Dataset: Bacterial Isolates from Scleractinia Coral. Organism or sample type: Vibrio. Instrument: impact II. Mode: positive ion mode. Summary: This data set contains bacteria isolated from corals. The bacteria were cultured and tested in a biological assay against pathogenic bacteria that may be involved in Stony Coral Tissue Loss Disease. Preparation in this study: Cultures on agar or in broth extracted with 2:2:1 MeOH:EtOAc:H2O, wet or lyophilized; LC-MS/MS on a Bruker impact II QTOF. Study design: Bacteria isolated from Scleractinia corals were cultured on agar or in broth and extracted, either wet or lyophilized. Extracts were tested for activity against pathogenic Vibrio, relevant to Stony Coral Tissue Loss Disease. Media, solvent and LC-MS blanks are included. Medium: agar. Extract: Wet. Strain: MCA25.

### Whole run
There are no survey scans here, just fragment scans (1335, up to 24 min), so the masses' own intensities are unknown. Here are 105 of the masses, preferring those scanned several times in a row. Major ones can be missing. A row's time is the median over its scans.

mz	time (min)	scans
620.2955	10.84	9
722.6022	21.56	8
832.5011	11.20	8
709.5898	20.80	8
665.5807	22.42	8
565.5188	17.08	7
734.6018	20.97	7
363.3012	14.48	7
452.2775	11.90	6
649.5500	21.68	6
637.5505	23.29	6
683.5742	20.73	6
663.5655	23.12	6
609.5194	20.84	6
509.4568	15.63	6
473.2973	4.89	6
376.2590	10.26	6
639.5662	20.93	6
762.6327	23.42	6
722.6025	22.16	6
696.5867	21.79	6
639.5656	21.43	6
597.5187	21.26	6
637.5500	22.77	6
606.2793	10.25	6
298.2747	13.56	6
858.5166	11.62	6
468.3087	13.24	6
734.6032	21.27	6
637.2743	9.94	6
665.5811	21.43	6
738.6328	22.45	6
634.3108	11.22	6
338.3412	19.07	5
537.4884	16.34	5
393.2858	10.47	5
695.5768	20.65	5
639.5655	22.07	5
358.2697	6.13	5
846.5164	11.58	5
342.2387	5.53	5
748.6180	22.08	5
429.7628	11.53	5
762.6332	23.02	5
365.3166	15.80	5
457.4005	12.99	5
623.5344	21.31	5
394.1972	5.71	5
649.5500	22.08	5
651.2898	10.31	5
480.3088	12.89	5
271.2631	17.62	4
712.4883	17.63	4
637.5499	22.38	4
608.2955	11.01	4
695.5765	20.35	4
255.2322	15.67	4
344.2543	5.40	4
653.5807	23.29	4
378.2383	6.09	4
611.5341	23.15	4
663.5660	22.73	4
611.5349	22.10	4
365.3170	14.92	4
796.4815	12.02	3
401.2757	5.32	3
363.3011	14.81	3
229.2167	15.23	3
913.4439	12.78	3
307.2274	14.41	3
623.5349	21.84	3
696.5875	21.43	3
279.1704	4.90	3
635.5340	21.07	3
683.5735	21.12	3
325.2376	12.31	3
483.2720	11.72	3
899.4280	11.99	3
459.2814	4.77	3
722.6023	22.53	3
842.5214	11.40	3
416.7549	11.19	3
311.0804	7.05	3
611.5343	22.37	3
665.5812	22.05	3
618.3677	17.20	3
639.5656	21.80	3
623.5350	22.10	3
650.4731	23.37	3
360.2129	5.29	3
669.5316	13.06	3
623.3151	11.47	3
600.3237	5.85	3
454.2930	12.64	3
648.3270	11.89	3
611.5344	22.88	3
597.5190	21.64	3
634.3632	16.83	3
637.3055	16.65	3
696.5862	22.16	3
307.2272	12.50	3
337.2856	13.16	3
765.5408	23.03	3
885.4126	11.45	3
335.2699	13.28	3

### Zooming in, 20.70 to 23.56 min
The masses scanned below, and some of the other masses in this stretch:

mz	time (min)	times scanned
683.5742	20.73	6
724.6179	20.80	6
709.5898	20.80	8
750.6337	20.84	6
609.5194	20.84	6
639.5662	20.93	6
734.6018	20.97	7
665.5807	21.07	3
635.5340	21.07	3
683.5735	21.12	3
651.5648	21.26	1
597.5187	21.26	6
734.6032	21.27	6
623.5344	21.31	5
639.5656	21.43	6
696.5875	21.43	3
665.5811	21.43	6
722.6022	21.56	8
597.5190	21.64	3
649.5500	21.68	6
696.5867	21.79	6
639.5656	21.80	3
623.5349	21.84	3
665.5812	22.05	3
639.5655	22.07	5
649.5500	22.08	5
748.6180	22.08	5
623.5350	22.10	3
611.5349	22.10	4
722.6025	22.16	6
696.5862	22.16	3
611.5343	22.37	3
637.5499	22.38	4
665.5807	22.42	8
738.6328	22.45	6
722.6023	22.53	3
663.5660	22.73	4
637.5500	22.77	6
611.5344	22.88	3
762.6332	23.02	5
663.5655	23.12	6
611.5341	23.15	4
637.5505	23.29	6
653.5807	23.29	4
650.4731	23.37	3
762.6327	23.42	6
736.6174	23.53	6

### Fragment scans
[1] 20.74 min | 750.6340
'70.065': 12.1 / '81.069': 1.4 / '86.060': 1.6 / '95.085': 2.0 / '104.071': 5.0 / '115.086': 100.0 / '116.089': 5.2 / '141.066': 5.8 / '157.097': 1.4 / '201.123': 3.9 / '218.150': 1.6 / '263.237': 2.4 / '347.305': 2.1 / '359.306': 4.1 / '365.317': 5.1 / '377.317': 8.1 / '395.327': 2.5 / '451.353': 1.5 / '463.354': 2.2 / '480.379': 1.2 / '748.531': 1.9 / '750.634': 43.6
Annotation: Low-mass fragments fit 141.066 C6H9N2O2+, 115.086 C5H11N2O+, 70.065 C4H8N+.

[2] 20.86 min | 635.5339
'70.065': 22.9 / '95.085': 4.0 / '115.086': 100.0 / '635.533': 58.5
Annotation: Tentative composition C38H71N2O5+. Estimated probability 0.69.
Peak formulas, by exact mass: 70.065 C4H8N+; 95.085 C7H11+; 115.086 C5H11N2O+; 635.533 precursor
Ranked candidates for C38H70N2O5 [M+H]+: CCCCCC=CCC=CCCCCCCCCCCCC(=O)OC(CCCC)CCCCCC(=O)NC(CCCN)C(=O)O (0.06); CCCCCCC=CCC=CCCCCCCCC(=O)OC(CCCCCC)CCCCCCC(=O)NC(CCCN)C(=O)O (0.04); CCCCCC=CCC=CCCCCCCCCCC(=O)OC(CCCCCC)CCCCCC(=O)NC(CCCN)C(=O)O (0.04); CCCCCCC=CCC=CCCCCCCCCCC(=O)OC(CCCCC)CCCCCC(=O)NC(CCCN)C(=O)O (0.04); not listed (0.82)

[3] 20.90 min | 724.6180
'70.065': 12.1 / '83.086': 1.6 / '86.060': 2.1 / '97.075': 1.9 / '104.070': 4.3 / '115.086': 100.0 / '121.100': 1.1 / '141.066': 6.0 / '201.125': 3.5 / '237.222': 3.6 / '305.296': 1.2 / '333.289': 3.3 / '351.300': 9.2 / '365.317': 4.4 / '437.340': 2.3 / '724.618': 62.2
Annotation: Low-mass fragments fit 141.066 C6H9N2O2+, 115.086 C5H11N2O+, 70.065 C4H8N+.

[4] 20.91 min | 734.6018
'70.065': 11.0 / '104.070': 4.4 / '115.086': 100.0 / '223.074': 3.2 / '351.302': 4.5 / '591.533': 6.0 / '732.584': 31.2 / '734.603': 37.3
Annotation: Low-mass fragments fit 115.086 C5H11N2O+, 70.065 C4H8N+.

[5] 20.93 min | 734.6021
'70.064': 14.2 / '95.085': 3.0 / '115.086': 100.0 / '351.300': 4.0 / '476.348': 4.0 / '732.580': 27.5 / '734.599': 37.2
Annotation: Low-mass fragments fit 115.086 C5H11N2O+, 70.064 C4H8N+.

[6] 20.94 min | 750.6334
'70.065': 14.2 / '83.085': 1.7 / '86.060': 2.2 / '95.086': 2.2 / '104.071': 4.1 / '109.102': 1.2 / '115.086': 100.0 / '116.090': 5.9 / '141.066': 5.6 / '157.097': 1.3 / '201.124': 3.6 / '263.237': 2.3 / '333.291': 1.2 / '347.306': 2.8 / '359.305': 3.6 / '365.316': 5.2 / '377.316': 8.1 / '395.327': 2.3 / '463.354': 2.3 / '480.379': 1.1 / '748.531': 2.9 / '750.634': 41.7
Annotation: Low-mass fragments fit 141.066 C6H9N2O2+, 115.086 C5H11N2O+, 70.065 C4H8N+.

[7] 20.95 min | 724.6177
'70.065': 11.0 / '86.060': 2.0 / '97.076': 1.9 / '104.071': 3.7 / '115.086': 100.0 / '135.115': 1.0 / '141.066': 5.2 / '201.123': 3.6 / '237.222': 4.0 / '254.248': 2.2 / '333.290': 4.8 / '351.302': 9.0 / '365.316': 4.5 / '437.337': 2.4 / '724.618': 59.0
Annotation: Low-mass fragments fit 141.066 C6H9N2O2+, 115.086 C5H11N2O+, 70.065 C4H8N+.

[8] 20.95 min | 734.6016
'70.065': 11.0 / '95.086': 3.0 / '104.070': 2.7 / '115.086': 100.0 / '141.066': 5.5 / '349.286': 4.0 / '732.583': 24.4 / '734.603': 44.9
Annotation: Low-mass fragments fit 115.086 C5H11N2O+, 70.065 C4H8N+.

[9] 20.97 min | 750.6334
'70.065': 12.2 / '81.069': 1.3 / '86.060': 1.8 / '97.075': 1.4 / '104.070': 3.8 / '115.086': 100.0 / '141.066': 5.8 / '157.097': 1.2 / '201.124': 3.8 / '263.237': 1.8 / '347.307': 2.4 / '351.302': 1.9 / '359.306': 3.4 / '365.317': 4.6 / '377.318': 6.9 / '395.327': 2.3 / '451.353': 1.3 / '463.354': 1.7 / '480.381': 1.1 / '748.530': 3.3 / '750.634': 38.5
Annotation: Low-mass fragments fit 141.066 C6H9N2O2+, 115.086 C5H11N2O+, 70.065 C4H8N+.

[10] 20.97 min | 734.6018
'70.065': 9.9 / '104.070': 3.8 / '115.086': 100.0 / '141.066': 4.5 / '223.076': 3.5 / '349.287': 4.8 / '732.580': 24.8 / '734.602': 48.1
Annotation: Low-mass fragments fit 115.086 C5H11N2O+, 70.065 C4H8N+.

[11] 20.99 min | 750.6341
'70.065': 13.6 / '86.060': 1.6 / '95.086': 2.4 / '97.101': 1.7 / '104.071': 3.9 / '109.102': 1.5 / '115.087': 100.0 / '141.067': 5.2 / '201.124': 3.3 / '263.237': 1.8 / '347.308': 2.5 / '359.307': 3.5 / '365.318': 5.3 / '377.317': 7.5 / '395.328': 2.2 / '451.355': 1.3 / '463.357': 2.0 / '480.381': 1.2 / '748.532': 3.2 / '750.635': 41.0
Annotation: Low-mass fragments fit 115.087 C5H11N2O+, 70.065 C4H8N+.

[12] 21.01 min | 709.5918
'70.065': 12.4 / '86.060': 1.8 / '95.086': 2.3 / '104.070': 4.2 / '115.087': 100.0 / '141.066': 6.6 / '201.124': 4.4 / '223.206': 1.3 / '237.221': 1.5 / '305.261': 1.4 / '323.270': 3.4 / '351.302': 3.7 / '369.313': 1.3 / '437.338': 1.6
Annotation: Low-mass fragments fit 115.087 C5H11N2O+, 70.065 C4H8N+.

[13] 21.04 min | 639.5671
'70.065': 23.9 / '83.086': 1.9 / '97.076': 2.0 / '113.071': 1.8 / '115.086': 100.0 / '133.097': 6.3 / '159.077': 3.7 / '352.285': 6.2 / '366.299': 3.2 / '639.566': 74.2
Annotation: Likely formula C38H74N2O5 ([M+H]+, ion C38H75N2O5+). Estimated probability 0.98. Likely class: Carboxylic acids and derivatives.
Peak formulas, by exact mass: 70.065 C4H8N+; 115.086 C5H11N2O+; 133.097 C5H13N2O2+; 352.285 C21H38NO3+; 639.566 precursor
Ranked candidates for C38H74N2O5 [M+H]+: CCCCCCCCCCCCCCCCC(=O)OC(CCCCCCCCCCCCC)CC(=O)NC(CCCN)C(=O)O (in silico) (0.08); CCCCCCCCCCCCCCCCC(=O)OC(CCCCCCCC)CCCCCCC(=O)NC(CCCN)C(=O)O (0.03); CC(C)CCCCCCCCCCCCCC(=O)OC(CCCCCCCCCCC(C)C)CC(=O)NC(CCCN)C(=O)O (in silico) (0.03); not listed (0.86)

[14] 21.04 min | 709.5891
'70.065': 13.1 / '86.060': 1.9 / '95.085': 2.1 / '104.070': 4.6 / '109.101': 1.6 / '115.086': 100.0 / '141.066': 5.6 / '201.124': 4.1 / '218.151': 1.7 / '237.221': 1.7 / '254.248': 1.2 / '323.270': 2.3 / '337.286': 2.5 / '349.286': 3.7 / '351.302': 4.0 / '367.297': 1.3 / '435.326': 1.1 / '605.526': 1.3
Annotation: Low-mass fragments fit 141.066 C6H9N2O2+, 115.086 C5H11N2O+, 70.065 C4H8N+. Ranked ion formulas (unconfirmed): C45H77N2O4+, score 0.14.

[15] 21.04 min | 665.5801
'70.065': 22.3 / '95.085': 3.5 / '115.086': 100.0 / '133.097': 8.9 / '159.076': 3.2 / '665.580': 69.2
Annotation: [M+H]+ of C40H76N2O5; a weak lead is CCCCCCCCCC=CCCCCCCCCCC(=O)OC(CCCCCC)CCCCCCC(=O)NC(CCCN)C(=O)O or something close to it. Estimated probability 0.53. Likely class: Carboxylic acids and derivatives.
Peak formulas, by exact mass: 70.065 C4H8N+; 115.086 C5H11N2O+; 133.097 C5H13N2O2+; 665.580 precursor

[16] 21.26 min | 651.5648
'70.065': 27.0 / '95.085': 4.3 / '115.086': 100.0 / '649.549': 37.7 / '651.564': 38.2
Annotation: Tentative composition C39H75N2O5+. Estimated probability 0.57.
Peak formulas, by exact mass: 70.065 C4H8N+; 95.085 C7H11+; 115.086 C5H11N2O+; 651.564 precursor
Ranked candidates for C39H74N2O5 [M+H]+: CCCCCCCCCCC=CCCCCCCCCCCCC(=O)OC(CCC)CCCCCC(=O)NC(CCCN)C(=O)O (0.07); CCCCCCCCC=CCCCC(CCCCCCCC(=O)NC(CCCN)C(=O)O)OC(=O)CCCCCCCCCCC (0.03); not listed (0.90)

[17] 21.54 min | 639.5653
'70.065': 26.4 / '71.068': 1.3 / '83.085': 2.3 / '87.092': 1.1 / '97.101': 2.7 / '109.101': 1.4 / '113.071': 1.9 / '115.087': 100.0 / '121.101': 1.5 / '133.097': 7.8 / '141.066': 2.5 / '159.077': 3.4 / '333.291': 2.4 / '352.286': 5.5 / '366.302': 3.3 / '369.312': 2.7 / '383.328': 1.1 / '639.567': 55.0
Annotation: Likely formula C38H74N2O5 ([M+H]+, ion C38H75N2O5+). Estimated probability 0.97. Likely class: Carboxylic acids and derivatives.
Peak formulas, by exact mass: 70.065 C4H8N+; 115.087 C5H11N2O+; 133.097 C5H13N2O2+; 352.286 C21H38NO3+; 639.567 precursor
Ranked candidates for C38H74N2O5 [M+H]+: CCCCCCCCCCCCCCCCC(=O)OC(CCCCCCCCCCCCC)CC(=O)NC(CCCN)C(=O)O (in silico) (0.08); CCCCCCCCCCCCCCCCC(=O)OC(CCCCCCCC)CCCCCCC(=O)NC(CCCN)C(=O)O (0.03); CC(C)CCCCCCCCCCCCCC(=O)OC(CCCCCCCCCCC(C)C)CC(=O)NC(CCCN)C(=O)O (in silico) (0.03); not listed (0.86)

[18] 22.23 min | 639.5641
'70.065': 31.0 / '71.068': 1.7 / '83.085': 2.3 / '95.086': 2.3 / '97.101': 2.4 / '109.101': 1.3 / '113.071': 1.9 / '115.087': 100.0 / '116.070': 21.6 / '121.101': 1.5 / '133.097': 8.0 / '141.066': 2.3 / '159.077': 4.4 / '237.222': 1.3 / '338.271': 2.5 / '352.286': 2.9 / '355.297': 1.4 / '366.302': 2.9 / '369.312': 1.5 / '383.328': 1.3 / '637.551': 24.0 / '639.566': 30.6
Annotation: Likely formula C38H74N2O5 ([M+H]+, ion C38H75N2O5+). Estimated probability 0.98.
Peak formulas, by exact mass: 70.065 C4H8N+; 115.087 C5H11N2O+; 116.070 C5H10NO2+; 133.097 C5H13N2O2+; 159.077 C6H11N2O3+; 639.566 precursor
Ranked candidates for C38H74N2O5 [M+H]+: CCCCCCCCCCCCCCCCC(=O)OC(CCCCCCCCCCCCC)CC(=O)NC(CCCN)C(=O)O (in silico) (0.08); CCCCCCCCCCCCCCCCC(=O)OC(CCCCCCCC)CCCCCCC(=O)NC(CCCN)C(=O)O (0.03); CC(C)CCCCCCCCCCCCCC(=O)OC(CCCCCCCCCCC(C)C)CC(=O)NC(CCCN)C(=O)O (in silico) (0.03); not listed (0.86)

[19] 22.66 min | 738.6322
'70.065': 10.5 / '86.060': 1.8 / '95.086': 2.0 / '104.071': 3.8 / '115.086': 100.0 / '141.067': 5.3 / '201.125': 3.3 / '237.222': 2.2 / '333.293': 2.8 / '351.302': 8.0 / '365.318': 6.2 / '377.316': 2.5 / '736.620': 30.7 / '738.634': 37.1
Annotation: Low-mass fragments fit 115.086 C5H11N2O+, 70.065 C4H8N+.

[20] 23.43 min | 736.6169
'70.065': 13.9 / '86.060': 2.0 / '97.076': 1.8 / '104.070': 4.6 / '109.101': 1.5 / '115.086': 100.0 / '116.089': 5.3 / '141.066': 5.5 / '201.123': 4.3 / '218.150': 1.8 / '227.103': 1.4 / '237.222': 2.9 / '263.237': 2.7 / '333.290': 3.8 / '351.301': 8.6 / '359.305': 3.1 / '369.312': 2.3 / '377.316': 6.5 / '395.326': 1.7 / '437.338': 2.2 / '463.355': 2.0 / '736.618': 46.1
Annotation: Low-mass fragments fit 141.066 C6H9N2O2+, 115.086 C5H11N2O+, 70.065 C4H8N+. Ranked ion formulas (unconfirmed): C43H82N3O6+, score 0.19.

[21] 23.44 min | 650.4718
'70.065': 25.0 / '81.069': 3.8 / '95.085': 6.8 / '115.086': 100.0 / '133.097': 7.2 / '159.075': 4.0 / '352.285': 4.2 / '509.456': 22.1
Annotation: The ion is C34H69NO8P+. Much of the strong signal is not assigned to this ion.

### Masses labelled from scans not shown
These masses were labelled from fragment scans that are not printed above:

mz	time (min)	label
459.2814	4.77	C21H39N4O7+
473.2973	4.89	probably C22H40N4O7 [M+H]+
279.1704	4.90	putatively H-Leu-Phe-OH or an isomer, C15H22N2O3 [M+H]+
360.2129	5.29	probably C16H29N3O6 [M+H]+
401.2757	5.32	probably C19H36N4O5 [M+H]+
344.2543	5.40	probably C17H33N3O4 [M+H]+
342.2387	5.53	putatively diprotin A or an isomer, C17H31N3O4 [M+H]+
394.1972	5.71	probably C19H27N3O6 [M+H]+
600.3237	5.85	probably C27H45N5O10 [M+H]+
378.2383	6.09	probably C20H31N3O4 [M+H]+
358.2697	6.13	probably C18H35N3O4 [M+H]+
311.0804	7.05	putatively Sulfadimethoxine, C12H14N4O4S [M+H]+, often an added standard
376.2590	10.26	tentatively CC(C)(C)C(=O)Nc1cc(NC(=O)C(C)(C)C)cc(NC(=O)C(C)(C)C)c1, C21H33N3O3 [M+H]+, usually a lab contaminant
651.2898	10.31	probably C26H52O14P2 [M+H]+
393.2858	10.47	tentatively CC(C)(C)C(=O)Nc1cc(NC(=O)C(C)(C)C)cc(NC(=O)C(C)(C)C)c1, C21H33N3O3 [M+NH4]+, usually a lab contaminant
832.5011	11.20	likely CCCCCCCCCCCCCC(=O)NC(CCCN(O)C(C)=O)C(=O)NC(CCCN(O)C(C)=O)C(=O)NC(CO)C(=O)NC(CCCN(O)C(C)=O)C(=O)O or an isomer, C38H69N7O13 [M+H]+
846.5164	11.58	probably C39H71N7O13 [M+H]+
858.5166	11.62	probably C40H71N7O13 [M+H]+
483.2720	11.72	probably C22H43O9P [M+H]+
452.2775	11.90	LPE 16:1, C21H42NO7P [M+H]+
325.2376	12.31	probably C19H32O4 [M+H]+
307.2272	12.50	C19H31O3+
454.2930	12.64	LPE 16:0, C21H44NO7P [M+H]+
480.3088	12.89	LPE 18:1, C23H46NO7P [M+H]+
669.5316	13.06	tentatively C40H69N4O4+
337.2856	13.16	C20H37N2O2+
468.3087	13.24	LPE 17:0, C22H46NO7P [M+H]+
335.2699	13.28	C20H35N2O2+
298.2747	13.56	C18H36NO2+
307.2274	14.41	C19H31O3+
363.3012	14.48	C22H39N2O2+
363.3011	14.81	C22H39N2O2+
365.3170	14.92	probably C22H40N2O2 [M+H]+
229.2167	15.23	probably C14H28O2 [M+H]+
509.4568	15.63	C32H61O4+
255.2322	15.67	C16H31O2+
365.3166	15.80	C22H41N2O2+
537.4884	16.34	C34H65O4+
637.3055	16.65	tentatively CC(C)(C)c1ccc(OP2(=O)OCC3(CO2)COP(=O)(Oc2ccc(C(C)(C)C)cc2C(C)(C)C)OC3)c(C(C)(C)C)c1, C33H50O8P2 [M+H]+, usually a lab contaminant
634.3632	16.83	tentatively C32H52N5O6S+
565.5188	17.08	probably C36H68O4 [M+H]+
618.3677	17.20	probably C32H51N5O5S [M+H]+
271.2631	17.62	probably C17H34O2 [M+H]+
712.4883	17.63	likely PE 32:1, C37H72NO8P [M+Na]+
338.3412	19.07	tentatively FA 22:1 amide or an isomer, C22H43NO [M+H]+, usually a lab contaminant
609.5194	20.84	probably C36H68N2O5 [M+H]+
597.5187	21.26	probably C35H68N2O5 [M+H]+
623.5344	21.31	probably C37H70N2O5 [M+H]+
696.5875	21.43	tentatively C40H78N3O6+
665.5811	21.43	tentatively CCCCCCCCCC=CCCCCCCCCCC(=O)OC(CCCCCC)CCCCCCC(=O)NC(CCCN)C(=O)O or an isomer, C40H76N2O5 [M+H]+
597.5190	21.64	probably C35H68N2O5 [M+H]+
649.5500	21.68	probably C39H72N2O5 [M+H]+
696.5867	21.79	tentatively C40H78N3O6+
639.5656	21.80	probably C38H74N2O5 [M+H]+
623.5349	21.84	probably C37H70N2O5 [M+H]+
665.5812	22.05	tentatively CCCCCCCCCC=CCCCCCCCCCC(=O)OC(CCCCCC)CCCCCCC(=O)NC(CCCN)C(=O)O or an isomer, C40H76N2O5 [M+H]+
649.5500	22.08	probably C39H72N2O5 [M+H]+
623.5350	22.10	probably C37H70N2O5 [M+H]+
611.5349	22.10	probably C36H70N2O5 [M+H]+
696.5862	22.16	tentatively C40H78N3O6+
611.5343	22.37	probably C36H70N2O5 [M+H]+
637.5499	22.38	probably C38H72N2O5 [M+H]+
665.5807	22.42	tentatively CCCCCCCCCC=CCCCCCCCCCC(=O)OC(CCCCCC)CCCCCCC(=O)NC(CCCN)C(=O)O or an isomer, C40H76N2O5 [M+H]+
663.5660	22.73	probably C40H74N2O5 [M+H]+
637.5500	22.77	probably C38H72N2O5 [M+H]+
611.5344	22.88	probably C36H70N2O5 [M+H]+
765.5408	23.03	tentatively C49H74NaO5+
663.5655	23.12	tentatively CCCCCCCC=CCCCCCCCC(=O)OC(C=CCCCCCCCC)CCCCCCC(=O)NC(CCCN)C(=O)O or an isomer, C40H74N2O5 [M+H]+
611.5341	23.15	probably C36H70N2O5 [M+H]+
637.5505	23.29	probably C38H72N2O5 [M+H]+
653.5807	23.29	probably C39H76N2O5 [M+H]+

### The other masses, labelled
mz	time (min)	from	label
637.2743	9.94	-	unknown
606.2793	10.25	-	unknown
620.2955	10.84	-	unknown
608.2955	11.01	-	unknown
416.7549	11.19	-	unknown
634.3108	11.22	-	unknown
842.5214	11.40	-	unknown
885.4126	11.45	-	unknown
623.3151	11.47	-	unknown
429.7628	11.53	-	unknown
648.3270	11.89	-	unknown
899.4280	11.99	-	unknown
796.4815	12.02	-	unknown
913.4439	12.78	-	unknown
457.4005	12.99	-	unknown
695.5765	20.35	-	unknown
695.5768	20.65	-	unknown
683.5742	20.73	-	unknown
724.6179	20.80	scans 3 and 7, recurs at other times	unknown (perhaps background, or a peak's tail)
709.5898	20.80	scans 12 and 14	unknown
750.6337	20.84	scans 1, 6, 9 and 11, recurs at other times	unknown (perhaps background, or a peak's tail)
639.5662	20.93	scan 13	probably C38H74N2O5 [M+H]+
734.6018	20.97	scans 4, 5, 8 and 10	unknown
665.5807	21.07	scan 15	tentatively CCCCCCCCCC=CCCCCCCCCCC(=O)OC(CCCCCC)CCCCCCC(=O)NC(CCCN)C(=O)O or an isomer, C40H76N2O5 [M+H]+
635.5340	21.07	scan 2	tentatively C38H71N2O5+
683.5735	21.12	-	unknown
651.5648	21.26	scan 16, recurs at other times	tentatively C39H75N2O5+ (perhaps background, or a peak's tail)
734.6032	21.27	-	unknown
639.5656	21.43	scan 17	probably C38H74N2O5 [M+H]+
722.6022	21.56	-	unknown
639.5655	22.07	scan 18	probably C38H74N2O5 [M+H]+
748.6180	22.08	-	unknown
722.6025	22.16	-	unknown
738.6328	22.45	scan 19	unknown
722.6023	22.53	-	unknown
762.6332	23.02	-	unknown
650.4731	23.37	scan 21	probably C34H69NO8P+ (the spectrum may be mixed)
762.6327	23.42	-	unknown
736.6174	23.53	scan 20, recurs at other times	unknown (perhaps background, or a peak's tail)